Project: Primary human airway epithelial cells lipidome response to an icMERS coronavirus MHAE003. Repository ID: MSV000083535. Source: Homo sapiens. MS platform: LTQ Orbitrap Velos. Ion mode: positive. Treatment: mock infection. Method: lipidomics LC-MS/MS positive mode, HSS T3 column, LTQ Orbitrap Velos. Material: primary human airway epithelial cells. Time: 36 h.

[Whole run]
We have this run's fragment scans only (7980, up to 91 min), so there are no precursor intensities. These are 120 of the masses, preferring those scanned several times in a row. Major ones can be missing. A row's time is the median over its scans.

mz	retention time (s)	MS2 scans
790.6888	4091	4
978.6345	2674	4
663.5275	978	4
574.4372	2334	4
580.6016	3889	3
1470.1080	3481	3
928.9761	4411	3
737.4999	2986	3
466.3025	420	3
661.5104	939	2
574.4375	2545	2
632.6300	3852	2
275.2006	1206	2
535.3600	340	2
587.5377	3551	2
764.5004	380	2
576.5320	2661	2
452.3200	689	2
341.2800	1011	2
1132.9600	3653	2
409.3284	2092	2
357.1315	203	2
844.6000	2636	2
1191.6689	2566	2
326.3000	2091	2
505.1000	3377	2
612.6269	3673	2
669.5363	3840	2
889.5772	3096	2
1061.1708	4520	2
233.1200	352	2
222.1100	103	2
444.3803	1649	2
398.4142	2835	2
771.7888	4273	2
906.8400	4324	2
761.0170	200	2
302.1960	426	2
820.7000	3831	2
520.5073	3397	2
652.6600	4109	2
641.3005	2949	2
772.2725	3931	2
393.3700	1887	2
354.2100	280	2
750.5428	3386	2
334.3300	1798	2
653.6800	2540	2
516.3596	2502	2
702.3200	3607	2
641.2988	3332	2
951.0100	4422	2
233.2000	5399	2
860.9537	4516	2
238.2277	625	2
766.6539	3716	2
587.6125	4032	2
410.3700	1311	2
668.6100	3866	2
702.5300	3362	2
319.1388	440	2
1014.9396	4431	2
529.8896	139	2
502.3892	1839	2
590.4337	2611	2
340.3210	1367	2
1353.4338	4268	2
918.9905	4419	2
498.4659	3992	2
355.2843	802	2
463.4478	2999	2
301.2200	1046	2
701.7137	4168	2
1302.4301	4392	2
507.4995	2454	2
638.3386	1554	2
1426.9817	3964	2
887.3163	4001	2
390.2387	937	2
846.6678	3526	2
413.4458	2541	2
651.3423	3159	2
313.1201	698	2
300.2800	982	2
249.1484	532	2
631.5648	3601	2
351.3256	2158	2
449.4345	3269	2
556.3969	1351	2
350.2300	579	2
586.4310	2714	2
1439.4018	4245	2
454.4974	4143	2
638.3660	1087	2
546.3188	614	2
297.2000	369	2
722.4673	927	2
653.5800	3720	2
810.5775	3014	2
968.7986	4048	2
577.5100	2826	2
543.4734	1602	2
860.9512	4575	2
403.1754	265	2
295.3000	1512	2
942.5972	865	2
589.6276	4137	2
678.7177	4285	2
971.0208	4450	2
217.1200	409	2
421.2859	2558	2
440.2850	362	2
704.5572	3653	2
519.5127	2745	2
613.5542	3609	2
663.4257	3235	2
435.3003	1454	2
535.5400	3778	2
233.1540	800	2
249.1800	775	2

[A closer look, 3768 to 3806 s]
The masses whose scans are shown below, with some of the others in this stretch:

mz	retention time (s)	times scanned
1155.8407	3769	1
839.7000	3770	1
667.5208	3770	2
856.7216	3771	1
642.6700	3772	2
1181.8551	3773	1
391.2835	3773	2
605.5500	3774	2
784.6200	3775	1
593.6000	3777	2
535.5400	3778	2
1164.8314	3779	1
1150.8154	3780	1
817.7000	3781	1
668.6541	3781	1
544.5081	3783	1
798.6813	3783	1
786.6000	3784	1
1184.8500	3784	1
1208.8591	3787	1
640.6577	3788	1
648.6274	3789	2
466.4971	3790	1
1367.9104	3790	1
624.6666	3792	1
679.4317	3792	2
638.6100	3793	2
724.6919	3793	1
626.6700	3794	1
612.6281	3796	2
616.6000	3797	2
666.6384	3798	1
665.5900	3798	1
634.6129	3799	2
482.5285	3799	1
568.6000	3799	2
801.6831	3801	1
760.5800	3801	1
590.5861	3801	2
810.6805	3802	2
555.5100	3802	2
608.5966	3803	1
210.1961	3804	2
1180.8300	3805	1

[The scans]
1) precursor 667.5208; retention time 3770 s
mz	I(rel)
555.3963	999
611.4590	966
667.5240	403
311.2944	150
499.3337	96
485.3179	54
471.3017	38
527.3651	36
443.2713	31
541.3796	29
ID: Ion formula probably C43H72O3P+.
Peak formulas, by exact mass: m/z 485.3179 C30H46O3P+ loss of C13H26; m/z 499.3337 C31H48O3P+ loss of C12H24; m/z 555.3963 C35H56O3P+ loss of C8H16; m/z 611.4590 C39H64O3P+ loss of C4H8; m/z 667.5240 precursor

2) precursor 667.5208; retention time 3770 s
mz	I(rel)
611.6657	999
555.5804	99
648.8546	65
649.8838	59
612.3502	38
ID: Likely inorganic or metal-containing ion.

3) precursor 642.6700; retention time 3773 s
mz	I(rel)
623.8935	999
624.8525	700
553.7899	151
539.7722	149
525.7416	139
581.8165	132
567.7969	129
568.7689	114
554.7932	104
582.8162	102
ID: Likely inorganic or metal-containing ion.

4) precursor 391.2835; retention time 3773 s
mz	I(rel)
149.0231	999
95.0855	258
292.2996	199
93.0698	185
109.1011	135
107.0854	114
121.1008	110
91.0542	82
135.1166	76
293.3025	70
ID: Likely formula C24H38O4 ([M+H]+, ion C24H39O4+).
Peak formulas, by exact mass: m/z 91.0542 C7H7+; m/z 93.0698 C7H9+; m/z 95.0855 C7H11+; m/z 107.0854 C8H11+; m/z 109.1011 C8H13+; m/z 121.1008 C9H13+; m/z 135.1166 C10H15+; m/z 149.0231 C8H5O3+
Possible structures for C24H38O4 [M+H]+ (probability): Dioctyl Phthalate, CCCCCCCCOC(=O)c1ccccc1C(=O)OCCCCCCCC, p=0.16; none of these, p=0.84

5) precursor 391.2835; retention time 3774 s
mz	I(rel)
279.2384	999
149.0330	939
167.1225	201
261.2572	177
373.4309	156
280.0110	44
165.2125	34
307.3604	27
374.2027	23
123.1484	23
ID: Ion formula probably C24H39O4+. A better scan would help confirm this. Much of the strong signal is not assigned to this ion.

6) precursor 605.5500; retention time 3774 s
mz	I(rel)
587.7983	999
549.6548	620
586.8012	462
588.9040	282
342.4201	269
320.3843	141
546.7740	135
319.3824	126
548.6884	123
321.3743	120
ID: Composition C39H73O4+; not identified further. A better scan would help confirm this.

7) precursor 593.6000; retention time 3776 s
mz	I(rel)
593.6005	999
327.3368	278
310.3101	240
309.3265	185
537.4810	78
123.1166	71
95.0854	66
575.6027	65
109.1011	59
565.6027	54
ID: Small ions: 123.1166 C9H15+, 109.1011 C8H13+, 95.0854 C7H11+. Formula candidates: C38H77N2O2+, score 0.13. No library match.

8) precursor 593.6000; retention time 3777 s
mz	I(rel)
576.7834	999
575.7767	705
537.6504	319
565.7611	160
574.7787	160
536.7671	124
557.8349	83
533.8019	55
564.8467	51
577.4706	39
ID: Likely inorganic or metal-containing ion.

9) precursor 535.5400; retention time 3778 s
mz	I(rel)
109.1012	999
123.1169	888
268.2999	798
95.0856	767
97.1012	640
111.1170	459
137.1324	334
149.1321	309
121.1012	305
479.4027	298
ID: Small ions: 149.1321 C11H17+, 137.1324 C10H17+, 123.1169 C9H15+, 121.1012 C9H13+, 111.1170 C8H15+, 109.1012 C8H13+, 97.1012 C7H13+, 95.0856 C7H11+. No formula scored well. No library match.

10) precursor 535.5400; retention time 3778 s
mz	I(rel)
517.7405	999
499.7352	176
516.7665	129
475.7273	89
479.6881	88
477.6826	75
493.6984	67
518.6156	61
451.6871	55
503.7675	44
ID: Likely inorganic or metal-containing ion.

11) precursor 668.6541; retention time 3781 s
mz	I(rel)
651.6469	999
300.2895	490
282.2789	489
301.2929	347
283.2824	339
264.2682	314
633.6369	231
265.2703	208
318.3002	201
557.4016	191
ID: Composition C42H86NO4+; not identified further.

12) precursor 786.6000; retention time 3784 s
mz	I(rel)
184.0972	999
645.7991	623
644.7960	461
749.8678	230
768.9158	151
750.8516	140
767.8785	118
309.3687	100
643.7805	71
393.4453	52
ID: Ion formula probably C44H85NO8P+. Much of the strong signal is not assigned to this ion.

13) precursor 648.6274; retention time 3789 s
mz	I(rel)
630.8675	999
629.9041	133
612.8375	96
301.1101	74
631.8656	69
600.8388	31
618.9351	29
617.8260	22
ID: Composition C42H82NO3+; not identified further. A better scan would help confirm this.

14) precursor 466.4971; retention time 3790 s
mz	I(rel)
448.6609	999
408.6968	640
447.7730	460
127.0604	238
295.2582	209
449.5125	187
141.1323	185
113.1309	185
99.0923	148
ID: Ion formula probably C31H64NO+. A better scan would help confirm this.

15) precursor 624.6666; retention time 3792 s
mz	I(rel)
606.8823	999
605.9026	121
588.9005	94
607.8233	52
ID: Likely inorganic or metal-containing ion.

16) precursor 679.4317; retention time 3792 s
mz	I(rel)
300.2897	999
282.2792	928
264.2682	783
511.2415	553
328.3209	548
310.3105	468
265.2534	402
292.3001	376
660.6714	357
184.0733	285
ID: No formula scored well. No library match.

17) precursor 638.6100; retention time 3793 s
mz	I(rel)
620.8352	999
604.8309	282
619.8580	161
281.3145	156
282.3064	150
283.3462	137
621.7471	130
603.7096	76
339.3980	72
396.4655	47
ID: Likely inorganic or metal-containing ion.

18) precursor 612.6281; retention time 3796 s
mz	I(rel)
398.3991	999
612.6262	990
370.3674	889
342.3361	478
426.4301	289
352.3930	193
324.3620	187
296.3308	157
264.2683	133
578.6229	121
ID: Ion formula probably C39H82NO3+.
Peak formulas, by exact mass: m/z 264.2683 C18H34N+; m/z 296.3308 C20H42N+; m/z 324.3620 C22H46N+; m/z 342.3361 C21H44NO2+; m/z 352.3930 C24H50N+; m/z 370.3674 C23H48NO2+; m/z 398.3991 C25H52NO2+; m/z 426.4301 C27H56NO2+ loss of C12H26O; m/z 612.6262 precursor

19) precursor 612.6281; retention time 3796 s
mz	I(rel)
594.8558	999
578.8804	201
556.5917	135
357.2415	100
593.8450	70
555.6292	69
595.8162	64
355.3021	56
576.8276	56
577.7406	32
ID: Likely inorganic or metal-containing ion.

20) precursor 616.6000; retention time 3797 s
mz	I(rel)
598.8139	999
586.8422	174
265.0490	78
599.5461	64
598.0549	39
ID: Likely inorganic or metal-containing ion.

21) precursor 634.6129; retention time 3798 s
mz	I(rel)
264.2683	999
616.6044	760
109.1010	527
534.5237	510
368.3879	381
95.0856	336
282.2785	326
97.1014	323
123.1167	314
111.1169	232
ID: Cer 18:1;O2/23:1, C41H79NO3, [M+H]+; ceramide by its class-specific fragments. Double-bond positions are not determined.
Peak formulas, by exact mass: m/z 95.0856 C7H11+; m/z 97.1014 C7H13+; m/z 109.1010 C8H13+; m/z 111.1169 C8H15+; m/z 123.1167 C9H15+; m/z 264.2683 C18H34N+; m/z 282.2785 C18H36NO+; m/z 368.3879 C24H50NO+; m/z 534.5237 C35H68NO2+ loss of C6H12O; m/z 616.6044 C41H78NO2+ loss of H2O

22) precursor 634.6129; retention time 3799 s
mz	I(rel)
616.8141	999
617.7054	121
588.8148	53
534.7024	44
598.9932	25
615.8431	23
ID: Likely inorganic or metal-containing ion.

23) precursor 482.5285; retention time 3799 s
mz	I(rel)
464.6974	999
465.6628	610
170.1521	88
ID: Composition C32H68NO+; not identified further. A better scan would help confirm this.

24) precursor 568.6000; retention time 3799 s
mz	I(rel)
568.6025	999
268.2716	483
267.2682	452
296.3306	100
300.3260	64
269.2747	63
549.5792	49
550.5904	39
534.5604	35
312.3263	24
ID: Likely inorganic or metal-containing ion. A better scan would help confirm this.

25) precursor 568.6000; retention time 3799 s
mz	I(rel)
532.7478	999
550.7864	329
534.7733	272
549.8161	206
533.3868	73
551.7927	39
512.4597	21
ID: Likely inorganic or metal-containing ion.

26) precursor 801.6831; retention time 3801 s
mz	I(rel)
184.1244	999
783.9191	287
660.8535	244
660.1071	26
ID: Likely the lipid SM 41:1;O2 (C46H93N2O6P, [M+H]+).

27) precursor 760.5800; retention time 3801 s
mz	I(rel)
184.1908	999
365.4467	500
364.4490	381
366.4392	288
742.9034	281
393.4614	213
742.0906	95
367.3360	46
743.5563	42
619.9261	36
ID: Ion formula probably C42H83NO8P+. A better scan would help confirm this. Much of the strong signal is not assigned to this ion.

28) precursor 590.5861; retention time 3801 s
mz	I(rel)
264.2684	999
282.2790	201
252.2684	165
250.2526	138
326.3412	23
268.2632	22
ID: Lipid: Cer 18:1;O2/21:0 (C39H77NO3, [M+H-H2O]+).
Peak formulas, by exact mass: m/z 250.2526 C17H32N+; m/z 252.2684 C17H34N+; m/z 264.2684 C18H34N+; m/z 282.2790 C18H36NO+

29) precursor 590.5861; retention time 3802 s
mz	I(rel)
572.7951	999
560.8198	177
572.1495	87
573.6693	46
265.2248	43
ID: Composition C39H76NO2+; not identified further. A better scan would help confirm this. Much of the strong signal is not assigned to this ion.

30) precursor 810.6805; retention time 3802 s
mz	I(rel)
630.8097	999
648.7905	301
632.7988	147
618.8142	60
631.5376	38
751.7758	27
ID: Composition C48H92NO8+; not identified further. A better scan would help confirm this. Much of the strong signal is not assigned to this ion.

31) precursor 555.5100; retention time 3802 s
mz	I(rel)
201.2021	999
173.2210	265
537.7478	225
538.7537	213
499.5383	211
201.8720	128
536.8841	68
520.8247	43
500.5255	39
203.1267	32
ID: Likely inorganic or metal-containing ion.

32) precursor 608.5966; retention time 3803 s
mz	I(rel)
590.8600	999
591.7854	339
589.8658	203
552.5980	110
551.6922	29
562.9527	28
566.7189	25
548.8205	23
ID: Composition C39H78NO3+; not identified further. A better scan would help confirm this.

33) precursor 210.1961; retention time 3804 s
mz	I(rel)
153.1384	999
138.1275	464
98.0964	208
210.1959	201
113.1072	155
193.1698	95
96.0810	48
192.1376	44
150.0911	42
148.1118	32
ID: Likely formula C12H23N3 ([M+H]+, ion C12H24N3+).
Peak formulas, by exact mass: m/z 96.0810 C6H10N+ loss of C6H14N2; m/z 98.0964 C6H12N+ loss of C6H12N2; m/z 113.1072 C6H13N2+ loss of C6H11N; m/z 138.1275 C9H16N+ loss of C3H8N2; m/z 153.1384 C9H17N2+ loss of C3H7N; m/z 193.1698 C12H21N2+ loss of NH3; m/z 210.1959 precursor

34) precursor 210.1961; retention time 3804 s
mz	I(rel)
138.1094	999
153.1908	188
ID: Composition C12H24N3+; not identified further. A better scan would help confirm this. Much of the strong signal is not assigned to this ion.

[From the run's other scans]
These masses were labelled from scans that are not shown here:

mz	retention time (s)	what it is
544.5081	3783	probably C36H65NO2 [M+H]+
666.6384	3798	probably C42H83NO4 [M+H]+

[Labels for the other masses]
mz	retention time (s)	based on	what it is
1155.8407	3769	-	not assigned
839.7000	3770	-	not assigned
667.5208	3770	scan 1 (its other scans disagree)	tentatively C43H72O3P+
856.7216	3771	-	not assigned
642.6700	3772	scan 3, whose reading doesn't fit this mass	not assigned
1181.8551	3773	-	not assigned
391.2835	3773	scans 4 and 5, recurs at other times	probably C24H38O4 [M+H]+ (perhaps background, or a peak's tail)
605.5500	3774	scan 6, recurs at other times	probably C39H73O4+ (perhaps background, or a peak's tail)
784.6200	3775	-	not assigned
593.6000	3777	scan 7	not assigned
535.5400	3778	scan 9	not assigned
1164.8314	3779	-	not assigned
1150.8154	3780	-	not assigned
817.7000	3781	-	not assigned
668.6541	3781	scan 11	probably C42H86NO4+
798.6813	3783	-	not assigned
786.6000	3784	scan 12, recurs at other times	tentatively C44H85NO8P+ (the spectrum may be mixed) (perhaps background, or a peak's tail)
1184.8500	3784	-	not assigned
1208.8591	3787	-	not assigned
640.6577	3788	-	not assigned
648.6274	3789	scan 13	probably C42H82NO3+
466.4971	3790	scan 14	tentatively C31H64NO+
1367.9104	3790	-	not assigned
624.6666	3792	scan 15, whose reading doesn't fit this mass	not assigned
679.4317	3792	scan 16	not assigned
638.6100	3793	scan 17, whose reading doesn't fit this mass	not assigned
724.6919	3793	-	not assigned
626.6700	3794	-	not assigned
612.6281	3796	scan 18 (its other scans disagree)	tentatively C39H82NO3+
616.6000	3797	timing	probably [M+H-H2O]+ of the molecule that gives 634.6129 (Cer 18:1;O2/23:1)
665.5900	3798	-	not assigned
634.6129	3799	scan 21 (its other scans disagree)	Cer 18:1;O2/23:1, C41H79NO3 [M+H]+
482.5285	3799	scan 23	probably C32H68NO+
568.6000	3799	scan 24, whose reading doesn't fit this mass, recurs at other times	not assigned (perhaps background, or a peak's tail)
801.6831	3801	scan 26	likely SM 41:1;O2, C46H93N2O6P [M+H]+
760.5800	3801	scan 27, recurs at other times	tentatively C42H83NO8P+ (the spectrum may be mixed) (perhaps background, or a peak's tail)
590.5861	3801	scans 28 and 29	Cer 18:1;O2/21:0, C39H77NO3 [M+H-H2O]+
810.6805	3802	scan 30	probably C48H92NO8+ (the spectrum may be mixed)
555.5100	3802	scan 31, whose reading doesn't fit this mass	not assigned
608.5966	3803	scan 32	probably C39H78NO3+
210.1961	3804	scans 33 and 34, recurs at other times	probably C12H23N3 [M+H]+ (perhaps background, or a peak's tail)
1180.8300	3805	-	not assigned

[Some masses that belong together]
- At 3799 s, 2 masses probably come from one molecule, Cer 18:1;O2/23:1 (C41H79NO3): 634.6129 [M+H]+ and 616.6000 [M+H-H2O]+.